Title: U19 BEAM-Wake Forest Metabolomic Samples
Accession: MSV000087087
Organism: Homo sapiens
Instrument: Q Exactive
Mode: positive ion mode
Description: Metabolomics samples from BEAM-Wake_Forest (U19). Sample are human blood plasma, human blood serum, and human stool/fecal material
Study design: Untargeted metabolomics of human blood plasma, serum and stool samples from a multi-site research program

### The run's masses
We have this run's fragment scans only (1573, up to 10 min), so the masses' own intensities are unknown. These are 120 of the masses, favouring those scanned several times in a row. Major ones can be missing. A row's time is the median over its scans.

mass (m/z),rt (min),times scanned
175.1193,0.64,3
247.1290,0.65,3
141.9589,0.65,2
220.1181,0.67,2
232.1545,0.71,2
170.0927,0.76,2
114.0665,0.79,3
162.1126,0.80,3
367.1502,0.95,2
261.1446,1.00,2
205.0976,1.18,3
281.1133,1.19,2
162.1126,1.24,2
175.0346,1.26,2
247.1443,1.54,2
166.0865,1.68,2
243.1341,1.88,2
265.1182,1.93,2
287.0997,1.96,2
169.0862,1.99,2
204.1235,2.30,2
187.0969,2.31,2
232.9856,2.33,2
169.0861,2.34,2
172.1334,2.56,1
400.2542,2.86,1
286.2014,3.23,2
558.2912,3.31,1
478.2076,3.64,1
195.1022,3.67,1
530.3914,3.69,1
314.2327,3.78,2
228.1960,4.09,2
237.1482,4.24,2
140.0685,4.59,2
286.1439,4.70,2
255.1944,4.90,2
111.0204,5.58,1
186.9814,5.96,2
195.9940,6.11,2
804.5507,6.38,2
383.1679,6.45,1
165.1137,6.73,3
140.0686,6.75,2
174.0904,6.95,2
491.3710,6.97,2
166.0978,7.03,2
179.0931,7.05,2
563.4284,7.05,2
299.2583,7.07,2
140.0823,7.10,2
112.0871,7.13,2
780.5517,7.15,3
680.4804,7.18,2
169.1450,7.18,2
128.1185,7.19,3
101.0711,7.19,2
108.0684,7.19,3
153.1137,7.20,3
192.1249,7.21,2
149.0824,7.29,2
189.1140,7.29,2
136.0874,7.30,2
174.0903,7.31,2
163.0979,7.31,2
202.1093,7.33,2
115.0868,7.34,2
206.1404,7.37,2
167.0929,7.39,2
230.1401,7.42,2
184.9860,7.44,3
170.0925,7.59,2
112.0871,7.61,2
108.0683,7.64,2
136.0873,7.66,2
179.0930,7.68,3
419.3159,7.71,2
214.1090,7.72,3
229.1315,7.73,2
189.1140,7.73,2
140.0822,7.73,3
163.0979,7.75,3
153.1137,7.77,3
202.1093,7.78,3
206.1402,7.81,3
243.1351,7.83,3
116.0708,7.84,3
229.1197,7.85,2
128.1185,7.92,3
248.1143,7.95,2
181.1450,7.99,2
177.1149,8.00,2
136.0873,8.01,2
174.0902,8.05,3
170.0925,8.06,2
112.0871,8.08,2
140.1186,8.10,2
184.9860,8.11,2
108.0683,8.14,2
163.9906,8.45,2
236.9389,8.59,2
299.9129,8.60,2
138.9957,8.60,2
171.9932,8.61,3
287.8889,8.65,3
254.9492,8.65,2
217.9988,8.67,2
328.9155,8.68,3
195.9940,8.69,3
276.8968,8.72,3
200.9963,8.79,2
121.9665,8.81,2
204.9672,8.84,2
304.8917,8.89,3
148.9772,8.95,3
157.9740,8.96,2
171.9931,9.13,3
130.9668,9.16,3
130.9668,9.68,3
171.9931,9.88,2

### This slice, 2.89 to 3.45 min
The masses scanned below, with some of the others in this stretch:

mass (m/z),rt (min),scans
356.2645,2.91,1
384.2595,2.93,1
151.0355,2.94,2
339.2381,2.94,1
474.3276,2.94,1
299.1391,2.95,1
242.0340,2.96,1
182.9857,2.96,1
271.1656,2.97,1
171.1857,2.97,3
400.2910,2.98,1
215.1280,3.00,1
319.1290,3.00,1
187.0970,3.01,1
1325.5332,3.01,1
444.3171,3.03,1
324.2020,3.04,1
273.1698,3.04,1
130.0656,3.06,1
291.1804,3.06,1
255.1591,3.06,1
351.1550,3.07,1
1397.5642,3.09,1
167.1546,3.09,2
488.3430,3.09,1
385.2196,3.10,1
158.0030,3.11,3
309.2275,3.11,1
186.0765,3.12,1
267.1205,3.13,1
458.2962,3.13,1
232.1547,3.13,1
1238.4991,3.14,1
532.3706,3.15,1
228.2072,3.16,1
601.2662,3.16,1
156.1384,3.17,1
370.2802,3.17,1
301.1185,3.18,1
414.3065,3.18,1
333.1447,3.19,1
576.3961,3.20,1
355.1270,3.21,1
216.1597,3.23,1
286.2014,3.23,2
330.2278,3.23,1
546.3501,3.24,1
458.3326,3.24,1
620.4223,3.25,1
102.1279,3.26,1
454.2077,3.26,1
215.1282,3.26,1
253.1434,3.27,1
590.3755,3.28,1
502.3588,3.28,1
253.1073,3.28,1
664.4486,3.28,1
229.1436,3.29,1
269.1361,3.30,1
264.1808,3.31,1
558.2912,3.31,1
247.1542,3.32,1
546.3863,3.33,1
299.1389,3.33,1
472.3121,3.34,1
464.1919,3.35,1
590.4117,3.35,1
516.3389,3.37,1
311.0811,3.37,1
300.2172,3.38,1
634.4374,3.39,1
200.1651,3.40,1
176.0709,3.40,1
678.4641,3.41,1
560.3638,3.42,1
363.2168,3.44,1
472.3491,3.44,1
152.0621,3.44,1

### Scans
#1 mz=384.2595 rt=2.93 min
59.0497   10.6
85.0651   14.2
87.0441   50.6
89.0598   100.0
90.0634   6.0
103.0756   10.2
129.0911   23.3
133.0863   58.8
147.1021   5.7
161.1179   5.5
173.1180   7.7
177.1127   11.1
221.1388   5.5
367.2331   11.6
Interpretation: C17H38NO8+; most likely C17H34O8 as [M+NH4]+. No structure assigned.
Ranked candidates for C17H34O8 [M+NH4]+: 25% C=CCOCCOCCOCCOCCOCCOCCOCCO | 5% 1,4,7,10,13,16,19,22-octaoxacyclopentacosane, C1COCCOCCOCCOCCOCCOCCOCCOC1 | 70% something else

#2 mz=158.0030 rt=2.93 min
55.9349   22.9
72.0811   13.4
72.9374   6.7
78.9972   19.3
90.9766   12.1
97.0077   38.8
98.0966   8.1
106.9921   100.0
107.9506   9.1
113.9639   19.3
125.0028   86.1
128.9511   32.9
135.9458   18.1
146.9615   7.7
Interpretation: Not annotated.

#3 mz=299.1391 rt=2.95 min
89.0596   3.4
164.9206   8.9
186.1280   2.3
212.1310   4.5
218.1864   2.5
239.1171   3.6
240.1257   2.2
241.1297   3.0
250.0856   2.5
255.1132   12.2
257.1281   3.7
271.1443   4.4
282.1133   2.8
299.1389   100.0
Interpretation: Assigned ions: 282.1133 C17H16NO3+, 271.1443 C16H19N2O2+, 257.1281 C15H17N2O2+, 255.1132 C15H15N2O2+. C17H19N2O3+; most likely C17H18N2O3 as [M+H]+. No structure assigned.
Ranked candidates for C17H18N2O3 [M+H]+: 10% CC(C)c1nc2cc(-c3ccc(C=O)o3)ccc2n1CCO | 90% something else

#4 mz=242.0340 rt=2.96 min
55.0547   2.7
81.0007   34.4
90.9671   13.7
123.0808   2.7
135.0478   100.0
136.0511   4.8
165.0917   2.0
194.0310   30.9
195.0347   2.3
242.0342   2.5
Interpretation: [M+H]+ of C7H15NO2S3, probably methyl N-(4-methylsulfonylbutyl)carbamodithioate, CSC(=S)NCCCCS(C)(=O)=O. Likely class: Sulfonyls.
Ranked candidates for C7H15NO2S3 [M+H]+: 71% methyl N-(4-methylsulfonylbutyl)carbamodithioate, CSC(=S)NCCCCS(C)(=O)=O | 29% something else

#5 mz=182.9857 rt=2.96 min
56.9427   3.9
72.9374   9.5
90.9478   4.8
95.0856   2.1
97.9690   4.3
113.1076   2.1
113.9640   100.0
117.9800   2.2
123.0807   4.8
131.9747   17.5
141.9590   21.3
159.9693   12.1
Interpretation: Likely inorganic or metal-containing ion.

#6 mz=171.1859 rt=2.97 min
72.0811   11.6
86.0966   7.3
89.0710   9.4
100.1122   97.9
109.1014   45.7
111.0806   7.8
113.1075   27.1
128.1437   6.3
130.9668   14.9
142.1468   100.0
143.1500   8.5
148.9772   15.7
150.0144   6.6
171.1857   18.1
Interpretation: C10H23N2+; most likely C10H22N2 as [M+H]+. No structure assigned.
Ranked candidates for C10H22N2 [M+H]+: 17% N,N,N',N'-tetraethylethene-1,2-diamine, CCN(C=CN(CC)CC)CC | 83% something else

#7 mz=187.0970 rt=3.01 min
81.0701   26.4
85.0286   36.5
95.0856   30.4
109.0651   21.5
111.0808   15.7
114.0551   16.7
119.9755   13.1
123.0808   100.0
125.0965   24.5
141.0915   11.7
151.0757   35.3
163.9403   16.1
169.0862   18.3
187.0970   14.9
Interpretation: C9H15O4+; most likely C9H14O4 as [M+H]+. No structure assigned.

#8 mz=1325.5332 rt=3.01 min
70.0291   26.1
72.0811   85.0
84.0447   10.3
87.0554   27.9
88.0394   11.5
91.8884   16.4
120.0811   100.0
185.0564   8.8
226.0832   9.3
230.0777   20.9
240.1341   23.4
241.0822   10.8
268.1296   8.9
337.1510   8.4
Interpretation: By mass alone: 120.0811 C8H10N+, 88.0394 C3H6NO2+, 87.0554 C3H7N2O+, 72.0811 C4H10N+, 70.0291 C3H4NO+. Possible markers: 120.0811 (phenylalanine immonium).

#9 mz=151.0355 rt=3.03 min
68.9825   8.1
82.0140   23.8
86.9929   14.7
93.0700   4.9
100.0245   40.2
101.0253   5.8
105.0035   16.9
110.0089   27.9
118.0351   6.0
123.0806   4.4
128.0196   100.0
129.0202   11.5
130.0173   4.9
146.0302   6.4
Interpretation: Reads as magnesium adduct ion (MgC5H7N2O2+).

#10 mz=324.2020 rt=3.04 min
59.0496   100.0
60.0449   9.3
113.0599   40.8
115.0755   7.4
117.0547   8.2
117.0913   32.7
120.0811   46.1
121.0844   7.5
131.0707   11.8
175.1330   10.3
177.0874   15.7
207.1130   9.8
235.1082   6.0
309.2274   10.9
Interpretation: Fragment formulas: 113.0599 C6H9O2+, 59.0496 C3H7O+. Best ion formula, uncertain: C14H30NO7+.

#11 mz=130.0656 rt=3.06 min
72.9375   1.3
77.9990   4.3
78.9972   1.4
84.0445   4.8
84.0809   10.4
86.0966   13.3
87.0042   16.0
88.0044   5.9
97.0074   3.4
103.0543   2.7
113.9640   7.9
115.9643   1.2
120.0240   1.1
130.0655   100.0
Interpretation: Best ion formula, uncertain: C9H8N+. The call may need more than this one scan.

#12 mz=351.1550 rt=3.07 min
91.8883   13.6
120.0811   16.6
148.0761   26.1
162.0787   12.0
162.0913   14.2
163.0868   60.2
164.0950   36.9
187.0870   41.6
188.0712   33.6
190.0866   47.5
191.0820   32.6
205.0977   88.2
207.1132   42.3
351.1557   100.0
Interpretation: Best ion formula, uncertain: C17H23N2O6+. Another ion of the same compound would help confirm this.

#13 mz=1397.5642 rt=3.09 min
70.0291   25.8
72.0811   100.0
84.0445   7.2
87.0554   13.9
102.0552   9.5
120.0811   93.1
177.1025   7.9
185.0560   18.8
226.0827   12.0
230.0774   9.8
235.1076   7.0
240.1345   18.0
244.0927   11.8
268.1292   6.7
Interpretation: By mass alone: 120.0811 C8H10N+, 102.0552 C4H8NO2+, 87.0554 C3H7N2O+, 72.0811 C4H10N+, 70.0291 C3H4NO+. Possible markers: 120.0811 (phenylalanine immonium).

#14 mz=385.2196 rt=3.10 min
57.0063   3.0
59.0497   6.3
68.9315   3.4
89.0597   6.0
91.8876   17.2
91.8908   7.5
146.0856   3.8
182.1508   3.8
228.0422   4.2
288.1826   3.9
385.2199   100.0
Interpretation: Best ion formula, uncertain: C18H34NaO7+. Another ion of the same compound would help confirm this.

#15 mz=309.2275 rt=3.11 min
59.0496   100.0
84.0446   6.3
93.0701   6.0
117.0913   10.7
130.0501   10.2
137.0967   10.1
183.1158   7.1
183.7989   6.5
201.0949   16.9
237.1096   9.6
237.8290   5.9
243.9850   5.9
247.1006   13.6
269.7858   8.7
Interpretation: Likely PPG (5), CC(O)COC(C)COC(C)COC(C)COC(C)CO or a close isomer (C15H32O6, [M+H]+). Likely class: Organooxygen compounds.
Ranked candidates for C15H32O6 [M+H]+: 44% PPG (5), CC(O)COC(C)COC(C)COC(C)COC(C)CO | 5% CC(O)COC(C)COCC(C)OCC(C)OCC(C)O | 3% CC(O)COCC(C)OC(C)COCC(C)OC(C)CO | 48% something else

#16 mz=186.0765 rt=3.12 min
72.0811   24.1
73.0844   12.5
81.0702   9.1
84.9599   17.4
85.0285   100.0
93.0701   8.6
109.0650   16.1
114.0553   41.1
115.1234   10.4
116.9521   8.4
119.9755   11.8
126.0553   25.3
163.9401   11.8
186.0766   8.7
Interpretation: Best ion formula, uncertain: C8H12NO4+. The call may need more than this one scan.

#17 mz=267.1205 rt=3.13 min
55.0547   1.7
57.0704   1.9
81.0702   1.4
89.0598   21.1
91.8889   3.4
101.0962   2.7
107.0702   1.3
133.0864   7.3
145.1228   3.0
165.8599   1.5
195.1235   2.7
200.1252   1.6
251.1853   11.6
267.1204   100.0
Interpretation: C12H20NaO5+; most likely C12H20O5 as [M+Na]+. No structure assigned. A better scan would help confirm this.

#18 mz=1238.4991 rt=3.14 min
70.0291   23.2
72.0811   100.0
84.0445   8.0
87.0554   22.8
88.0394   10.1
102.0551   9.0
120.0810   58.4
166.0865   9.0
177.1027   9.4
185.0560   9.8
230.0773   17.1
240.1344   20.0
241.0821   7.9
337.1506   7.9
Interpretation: By mass alone: 120.0810 C8H10N+, 88.0394 C3H6NO2+, 87.0554 C3H7N2O+, 72.0811 C4H10N+, 70.0291 C3H4NO+. Possible markers: 120.0810 (phenylalanine immonium).

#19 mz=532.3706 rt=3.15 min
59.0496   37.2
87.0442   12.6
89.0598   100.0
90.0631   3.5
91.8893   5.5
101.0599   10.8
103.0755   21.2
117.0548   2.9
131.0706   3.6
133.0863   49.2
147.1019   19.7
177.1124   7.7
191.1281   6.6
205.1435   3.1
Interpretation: Fragment formulas: 133.0863 C6H13O3+, 103.0755 C5H11O2+, 89.0598 C4H9O2+, 59.0496 C3H7O+. C24H54NO11+; most likely C24H50O11 as [M+NH4]+. No structure assigned. Likely class: Organooxygen compounds.
Ranked candidates for C24H50O11 [M+NH4]+: 17% COCCOCCOCCOCCOCCOCCOCCOCCOCCOCCOC(C)C | 83% something else

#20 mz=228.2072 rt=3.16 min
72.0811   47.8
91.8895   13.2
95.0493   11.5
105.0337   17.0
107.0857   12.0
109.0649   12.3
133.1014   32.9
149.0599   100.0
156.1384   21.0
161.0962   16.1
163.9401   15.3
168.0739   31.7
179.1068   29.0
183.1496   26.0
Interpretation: Best ion formula, uncertain: C12H26N3O+. A better scan would help confirm this. Much of the strong signal is not assigned to this ion.

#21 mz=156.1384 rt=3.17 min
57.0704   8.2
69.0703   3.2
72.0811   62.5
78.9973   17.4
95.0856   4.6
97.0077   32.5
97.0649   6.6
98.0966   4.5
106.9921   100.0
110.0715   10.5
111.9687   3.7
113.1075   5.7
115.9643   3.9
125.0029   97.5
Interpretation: C9H18NO+; most likely C9H17NO as [M+H]+. No structure assigned. Much of the strong signal is not assigned to this ion.

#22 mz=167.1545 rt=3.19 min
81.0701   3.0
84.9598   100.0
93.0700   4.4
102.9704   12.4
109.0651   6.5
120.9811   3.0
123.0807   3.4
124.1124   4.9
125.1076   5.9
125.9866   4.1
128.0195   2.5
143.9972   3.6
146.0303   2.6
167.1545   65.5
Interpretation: Best ion formula, uncertain: C10H19N2+. The call may need more than this one scan. Much of the strong signal is not assigned to this ion.

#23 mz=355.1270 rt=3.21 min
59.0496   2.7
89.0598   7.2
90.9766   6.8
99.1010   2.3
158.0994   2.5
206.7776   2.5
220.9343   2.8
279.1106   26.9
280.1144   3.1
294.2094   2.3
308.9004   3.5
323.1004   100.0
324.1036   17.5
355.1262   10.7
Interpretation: C17H20N2NaO5+; most likely C17H20N2O5 as [M+Na]+. No structure assigned.

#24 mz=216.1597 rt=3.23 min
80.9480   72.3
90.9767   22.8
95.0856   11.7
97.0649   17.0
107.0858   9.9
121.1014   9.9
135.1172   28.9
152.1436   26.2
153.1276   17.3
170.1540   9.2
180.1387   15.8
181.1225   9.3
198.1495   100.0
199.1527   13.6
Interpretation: C11H22NO3+; most likely C11H21NO3 as [M+H]+. No structure assigned.
Ranked candidates for C11H21NO3 [M+H]+: 17% 11-amino-11-oxoundecanoic acid, NC(=O)CCCCCCCCCC(=O)O (in silico) | 83% something else

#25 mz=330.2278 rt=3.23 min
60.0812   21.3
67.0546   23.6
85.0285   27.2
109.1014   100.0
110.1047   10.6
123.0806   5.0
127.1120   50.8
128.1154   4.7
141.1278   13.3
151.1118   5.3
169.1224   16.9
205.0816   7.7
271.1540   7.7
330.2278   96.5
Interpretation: C17H32NO5+; most likely C17H31NO5 as [M+H]+. No structure assigned.

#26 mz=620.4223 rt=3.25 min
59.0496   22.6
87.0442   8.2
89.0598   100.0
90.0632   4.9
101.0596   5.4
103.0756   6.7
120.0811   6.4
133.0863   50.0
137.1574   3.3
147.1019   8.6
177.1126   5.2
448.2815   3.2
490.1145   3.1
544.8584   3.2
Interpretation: C28H62NO13+; most likely C28H58O13 as [M+NH4]+. No structure assigned. Likely class: Organooxygen compounds.
Ranked candidates for C28H58O13 [M+NH4]+: 10% COCCOCCOCCOCCOCCOCCOCCOCCOCCOCCOCCOCCOC(C)C | 90% something else

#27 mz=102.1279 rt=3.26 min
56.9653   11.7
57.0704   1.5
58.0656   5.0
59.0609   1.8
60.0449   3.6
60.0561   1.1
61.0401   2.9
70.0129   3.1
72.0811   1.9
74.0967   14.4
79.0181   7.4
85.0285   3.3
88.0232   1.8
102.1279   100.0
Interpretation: Assigned ions: 74.0967 C4H12N+, 72.0811 C4H10N+, 58.0656 C3H8N+. C6H16N+; most likely C6H15N as [M+H]+. No structure assigned.

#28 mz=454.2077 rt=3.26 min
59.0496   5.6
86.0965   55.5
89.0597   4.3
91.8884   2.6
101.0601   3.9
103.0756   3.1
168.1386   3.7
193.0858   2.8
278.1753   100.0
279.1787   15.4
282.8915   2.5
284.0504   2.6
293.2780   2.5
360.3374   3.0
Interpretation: C22H32NO9+; most likely C22H31NO9 as [M+H]+. No structure assigned. Likely class: Organooxygen compounds.
Ranked candidates for C22H31NO9 [M+H]+: 12% O=C(O)C1OC(Oc2cc(CCCCC(=O)N3CCCCC3)ccc2O)C(O)C(O)C1O (in silico) | 10% O=C(O)C1OC(Oc2ccc(CCCCC(=O)N3CCCCC3)cc2O)C(O)C(O)C1O (in silico) | 78% something else

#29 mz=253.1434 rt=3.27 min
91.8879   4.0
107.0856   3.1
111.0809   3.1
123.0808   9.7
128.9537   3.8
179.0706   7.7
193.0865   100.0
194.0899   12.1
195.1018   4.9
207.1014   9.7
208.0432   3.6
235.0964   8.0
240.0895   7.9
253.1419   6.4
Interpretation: Fragments: 193.0865 C11H13O3+, 123.0808 C8H11O+. C14H21O4+; most likely C14H20O4 as [M+H]+. No structure assigned.

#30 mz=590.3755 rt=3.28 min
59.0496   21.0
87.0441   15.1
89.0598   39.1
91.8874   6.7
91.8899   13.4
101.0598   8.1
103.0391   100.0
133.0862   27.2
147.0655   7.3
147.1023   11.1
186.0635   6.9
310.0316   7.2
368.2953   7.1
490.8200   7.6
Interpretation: C26H56NO13+; most likely C26H52O13 as [M+NH4]+. No structure assigned. Likely class: Carboxylic acids and derivatives.
Ranked candidates for C26H52O13 [M+NH4]+: 7% COC(=O)COCCOCCOCCOCCOCCOCCOCCOCCOCCOCCOC(C)C | 5% CC(C)(C)OC(=O)COCCOCCOCCOCCOCCOCCOCCOCCOCCOCCO | 88% something else

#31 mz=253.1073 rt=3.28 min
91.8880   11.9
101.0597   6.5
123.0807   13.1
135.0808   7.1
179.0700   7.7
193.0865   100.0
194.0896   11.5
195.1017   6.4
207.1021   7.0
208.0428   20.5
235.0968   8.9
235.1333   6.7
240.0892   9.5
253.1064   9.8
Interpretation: C13H17O5+; most likely C13H16O5 as [M+H]+. No structure assigned.

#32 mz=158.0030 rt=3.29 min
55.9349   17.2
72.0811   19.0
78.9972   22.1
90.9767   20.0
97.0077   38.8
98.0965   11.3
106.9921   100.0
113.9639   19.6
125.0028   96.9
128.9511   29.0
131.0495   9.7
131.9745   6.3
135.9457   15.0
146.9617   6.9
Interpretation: Likely inorganic or metal-containing ion. A better scan would help confirm this.

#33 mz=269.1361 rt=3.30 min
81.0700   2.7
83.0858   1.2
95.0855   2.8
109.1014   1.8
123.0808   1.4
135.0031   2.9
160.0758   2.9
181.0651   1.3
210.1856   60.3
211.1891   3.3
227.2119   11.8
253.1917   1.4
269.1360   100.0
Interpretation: Best ion formula, uncertain: C12H22NaO5+.

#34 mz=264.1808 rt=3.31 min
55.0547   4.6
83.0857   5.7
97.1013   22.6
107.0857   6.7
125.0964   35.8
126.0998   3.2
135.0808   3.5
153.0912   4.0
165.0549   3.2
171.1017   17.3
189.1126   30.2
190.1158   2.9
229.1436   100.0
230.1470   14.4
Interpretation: Peaks explained: 229.1436 C12H21O4+, 189.1126 C9H17O4+, 125.0964 C8H13O+, 97.1013 C7H13+. Tentatively 9-(3-hydroxypropoxy)-9-oxononanoic acid, O=C(O)CCCCCCCC(=O)OCCCO or a related isomer (C12H22O5, [M+NH4]+).
Ranked candidates for C12H22O5 [M+NH4]+: 31% 9-(3-hydroxypropoxy)-9-oxononanoic acid, O=C(O)CCCCCCCC(=O)OCCCO | 19% 9-(2-hydroxypropoxy)-9-oxononanoic acid, CC(O)COC(=O)CCCCCCCC(=O)O | 50% something else

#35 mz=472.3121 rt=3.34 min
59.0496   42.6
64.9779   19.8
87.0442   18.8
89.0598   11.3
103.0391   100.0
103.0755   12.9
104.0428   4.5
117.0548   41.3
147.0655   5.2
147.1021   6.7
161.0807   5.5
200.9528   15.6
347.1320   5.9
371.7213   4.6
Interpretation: C21H46NO10+; most likely C21H42O10 as [M+NH4]+. No structure assigned. Likely class: Carboxylic acids and derivatives.
Ranked candidates: 24% CCCCOCCOCCOCCOCCOCCOCCOCCOCC(=O)OC as [M+NH4]+ | 13% COCCOCCOCCOCCOCCOCCOCCOCC(=O)OC(C)(C)C as [M+NH4]+ | 6% COCCOCCOCCOCCOCCOCCOCCOCCOCCOCCN as [M+H]+ | 57% something else

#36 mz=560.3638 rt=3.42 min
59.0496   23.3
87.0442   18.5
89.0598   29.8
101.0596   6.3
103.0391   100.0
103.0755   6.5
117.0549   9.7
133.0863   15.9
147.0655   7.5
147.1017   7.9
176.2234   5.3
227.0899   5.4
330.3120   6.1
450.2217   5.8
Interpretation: Fragment formulas: 133.0863 C6H13O3+, 117.0549 C5H9O3+, 103.0391 C4H7O3+, 89.0598 C4H9O2+, 87.0442 C4H7O2+, 59.0496 C3H7O+. C25H54NO12+; most likely C25H50O12 as [M+NH4]+. No structure assigned. Likely class: Carboxylic acids and derivatives.
Ranked candidates for C25H50O12 [M+NH4]+: 45% COCCOCCOCCOCCOCCOCCOCCOCCOCCOCC(=O)OC(C)(C)C | 6% CCCCOCCOCCOCCOCCOCCOCCOCCOCCOCCOCC(=O)OC | 49% something else

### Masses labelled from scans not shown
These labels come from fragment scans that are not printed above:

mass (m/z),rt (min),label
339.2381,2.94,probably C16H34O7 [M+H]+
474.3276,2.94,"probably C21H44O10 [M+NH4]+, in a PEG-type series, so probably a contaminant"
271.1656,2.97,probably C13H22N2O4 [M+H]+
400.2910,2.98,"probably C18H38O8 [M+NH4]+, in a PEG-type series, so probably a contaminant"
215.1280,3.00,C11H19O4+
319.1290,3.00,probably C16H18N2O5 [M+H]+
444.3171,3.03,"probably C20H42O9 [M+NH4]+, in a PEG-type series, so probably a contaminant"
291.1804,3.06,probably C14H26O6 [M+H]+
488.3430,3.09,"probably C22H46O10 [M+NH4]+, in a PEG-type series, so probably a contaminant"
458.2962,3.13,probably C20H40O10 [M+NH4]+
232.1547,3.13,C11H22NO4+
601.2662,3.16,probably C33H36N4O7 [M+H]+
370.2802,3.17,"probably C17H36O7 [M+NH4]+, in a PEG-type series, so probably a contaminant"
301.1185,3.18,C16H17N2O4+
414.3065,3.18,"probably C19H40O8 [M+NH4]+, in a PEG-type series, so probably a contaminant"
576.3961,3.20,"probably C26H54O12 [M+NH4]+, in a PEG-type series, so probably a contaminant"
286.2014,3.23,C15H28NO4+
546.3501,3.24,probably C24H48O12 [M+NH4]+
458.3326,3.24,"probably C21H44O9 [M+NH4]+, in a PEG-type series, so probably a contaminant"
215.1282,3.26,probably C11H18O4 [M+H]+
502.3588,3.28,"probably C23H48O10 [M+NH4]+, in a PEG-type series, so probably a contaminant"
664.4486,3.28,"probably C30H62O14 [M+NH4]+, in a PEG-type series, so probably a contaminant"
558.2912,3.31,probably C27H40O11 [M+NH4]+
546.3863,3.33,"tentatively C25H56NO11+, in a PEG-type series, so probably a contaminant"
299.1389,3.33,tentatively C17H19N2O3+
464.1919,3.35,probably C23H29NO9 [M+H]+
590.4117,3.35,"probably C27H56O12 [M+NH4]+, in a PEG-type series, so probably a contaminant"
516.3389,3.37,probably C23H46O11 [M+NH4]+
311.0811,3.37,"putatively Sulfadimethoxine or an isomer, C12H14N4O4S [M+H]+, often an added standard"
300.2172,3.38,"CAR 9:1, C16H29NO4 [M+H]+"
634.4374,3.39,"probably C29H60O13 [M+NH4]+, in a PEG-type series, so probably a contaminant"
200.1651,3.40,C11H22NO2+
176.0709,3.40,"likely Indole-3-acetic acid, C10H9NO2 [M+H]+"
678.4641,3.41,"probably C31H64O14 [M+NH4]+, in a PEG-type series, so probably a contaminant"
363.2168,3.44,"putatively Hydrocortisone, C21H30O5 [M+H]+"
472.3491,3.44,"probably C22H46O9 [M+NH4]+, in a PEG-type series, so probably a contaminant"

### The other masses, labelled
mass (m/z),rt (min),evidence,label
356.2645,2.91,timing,probably [M+NH4]+ of the molecule that gives 339.2381 (C16H34O7)
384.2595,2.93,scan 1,probably C17H34O8 [M+NH4]+
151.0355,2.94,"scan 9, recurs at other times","probably a magnesium adduct ion (perhaps background, or a peak's tail)"
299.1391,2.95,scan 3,probably C17H18N2O3 [M+H]+
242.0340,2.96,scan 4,"likely methyl N-(4-methylsulfonylbutyl)carbamodithioate, C7H15NO2S3 [M+H]+"
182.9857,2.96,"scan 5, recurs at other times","probably an inorganic or metal-containing ion (perhaps background, or a peak's tail)"
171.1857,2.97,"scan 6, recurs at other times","probably C10H22N2 [M+H]+ (perhaps background, or a peak's tail)"
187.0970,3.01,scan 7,probably C9H14O4 [M+H]+
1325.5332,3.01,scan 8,not assigned
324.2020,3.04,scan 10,tentatively C14H30NO7+
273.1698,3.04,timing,probably [M+H-H2O]+ of the molecule that gives 291.1804 (C14H26O6)
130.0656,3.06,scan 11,tentatively C9H8N+
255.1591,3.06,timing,probably [M+H-2H2O]+ of the molecule that gives 291.1804 (C14H26O6)
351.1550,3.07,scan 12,tentatively C17H23N2O6+
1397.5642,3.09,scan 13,not assigned
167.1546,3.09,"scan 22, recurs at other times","tentatively C10H19N2+ (the spectrum may be mixed) (perhaps background, or a peak's tail)"
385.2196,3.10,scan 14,tentatively C18H34NaO7+
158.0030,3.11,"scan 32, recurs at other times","probably an inorganic or metal-containing ion (perhaps background, or a peak's tail)"
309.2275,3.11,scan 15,"likely PPG (5) or an isomer, C15H32O6 [M+H]+, usually a lab contaminant"
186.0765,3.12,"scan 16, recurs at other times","tentatively C8H12NO4+ (perhaps background, or a peak's tail)"
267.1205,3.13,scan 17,probably C12H20O5 [M+Na]+
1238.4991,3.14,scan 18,not assigned
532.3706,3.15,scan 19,"probably C24H50O11 [M+NH4]+, in a PEG-type series, so probably a contaminant"
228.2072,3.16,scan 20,tentatively C12H26N3O+ (the spectrum may be mixed)
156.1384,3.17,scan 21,probably C9H17NO [M+H]+ (the spectrum may be mixed)
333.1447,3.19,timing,probably [M+H]+ of the molecule that gives 355.1270 (C17H20N2O5)
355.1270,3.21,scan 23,probably C17H20N2O5 [M+Na]+
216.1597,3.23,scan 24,probably C11H21NO3 [M+H]+
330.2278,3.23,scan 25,probably C17H31NO5 [M+H]+
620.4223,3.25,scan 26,"probably C28H58O13 [M+NH4]+, in a PEG-type series, so probably a contaminant"
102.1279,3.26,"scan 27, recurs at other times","probably C6H15N [M+H]+ (perhaps background, or a peak's tail)"
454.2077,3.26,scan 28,probably C22H31NO9 [M+H]+
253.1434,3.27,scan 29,probably C14H20O4 [M+H]+
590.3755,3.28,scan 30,probably C26H52O13 [M+NH4]+
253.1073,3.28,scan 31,probably C13H16O5 [M+H]+
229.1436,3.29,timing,"probably [M+H-H2O]+ of the molecule that gives 264.1808 (tentatively 9-(3-hydroxypropoxy)-9-oxononanoic acid or an isomer), usually a lab contaminant"
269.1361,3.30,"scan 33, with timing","probably [M+Na]+ of the molecule that gives 264.1808 (tentatively 9-(3-hydroxypropoxy)-9-oxononanoic acid or an isomer), usually a lab contaminant"
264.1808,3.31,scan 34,"tentatively 9-(3-hydroxypropoxy)-9-oxononanoic acid or an isomer, C12H22O5 [M+NH4]+, usually a lab contaminant"
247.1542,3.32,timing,"probably [M+H]+ of the molecule that gives 264.1808 (tentatively 9-(3-hydroxypropoxy)-9-oxononanoic acid or an isomer), usually a lab contaminant"
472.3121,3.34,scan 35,probably C21H42O10 [M+NH4]+
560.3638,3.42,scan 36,probably C25H50O12 [M+NH4]+
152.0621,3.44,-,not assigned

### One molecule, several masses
- At 2.94 min, 2 masses probably come from one molecule, C16H34O7: 339.2381 [M+H]+ and 356.2645 [M+NH4]+.
- At 3.06 min, 3 masses probably come from one molecule, C14H26O6: 291.1804 [M+H]+, 273.1698 [M+H-H2O]+ and 255.1591 [M+H-2H2O]+.
- At 3.21 min, 2 masses probably come from one molecule, C17H20N2O5: 355.1270 [M+Na]+ and 333.1447 [M+H]+.
- At 3.31 min, 4 masses probably come from one molecule, tentatively 9-(3-hydroxypropoxy)-9-oxononanoic acid or an isomer (C12H22O5), usually a lab contaminant: 264.1808 [M+NH4]+, 247.1542 [M+H]+, 269.1361 [M+Na]+ and 229.1436 [M+H-H2O]+.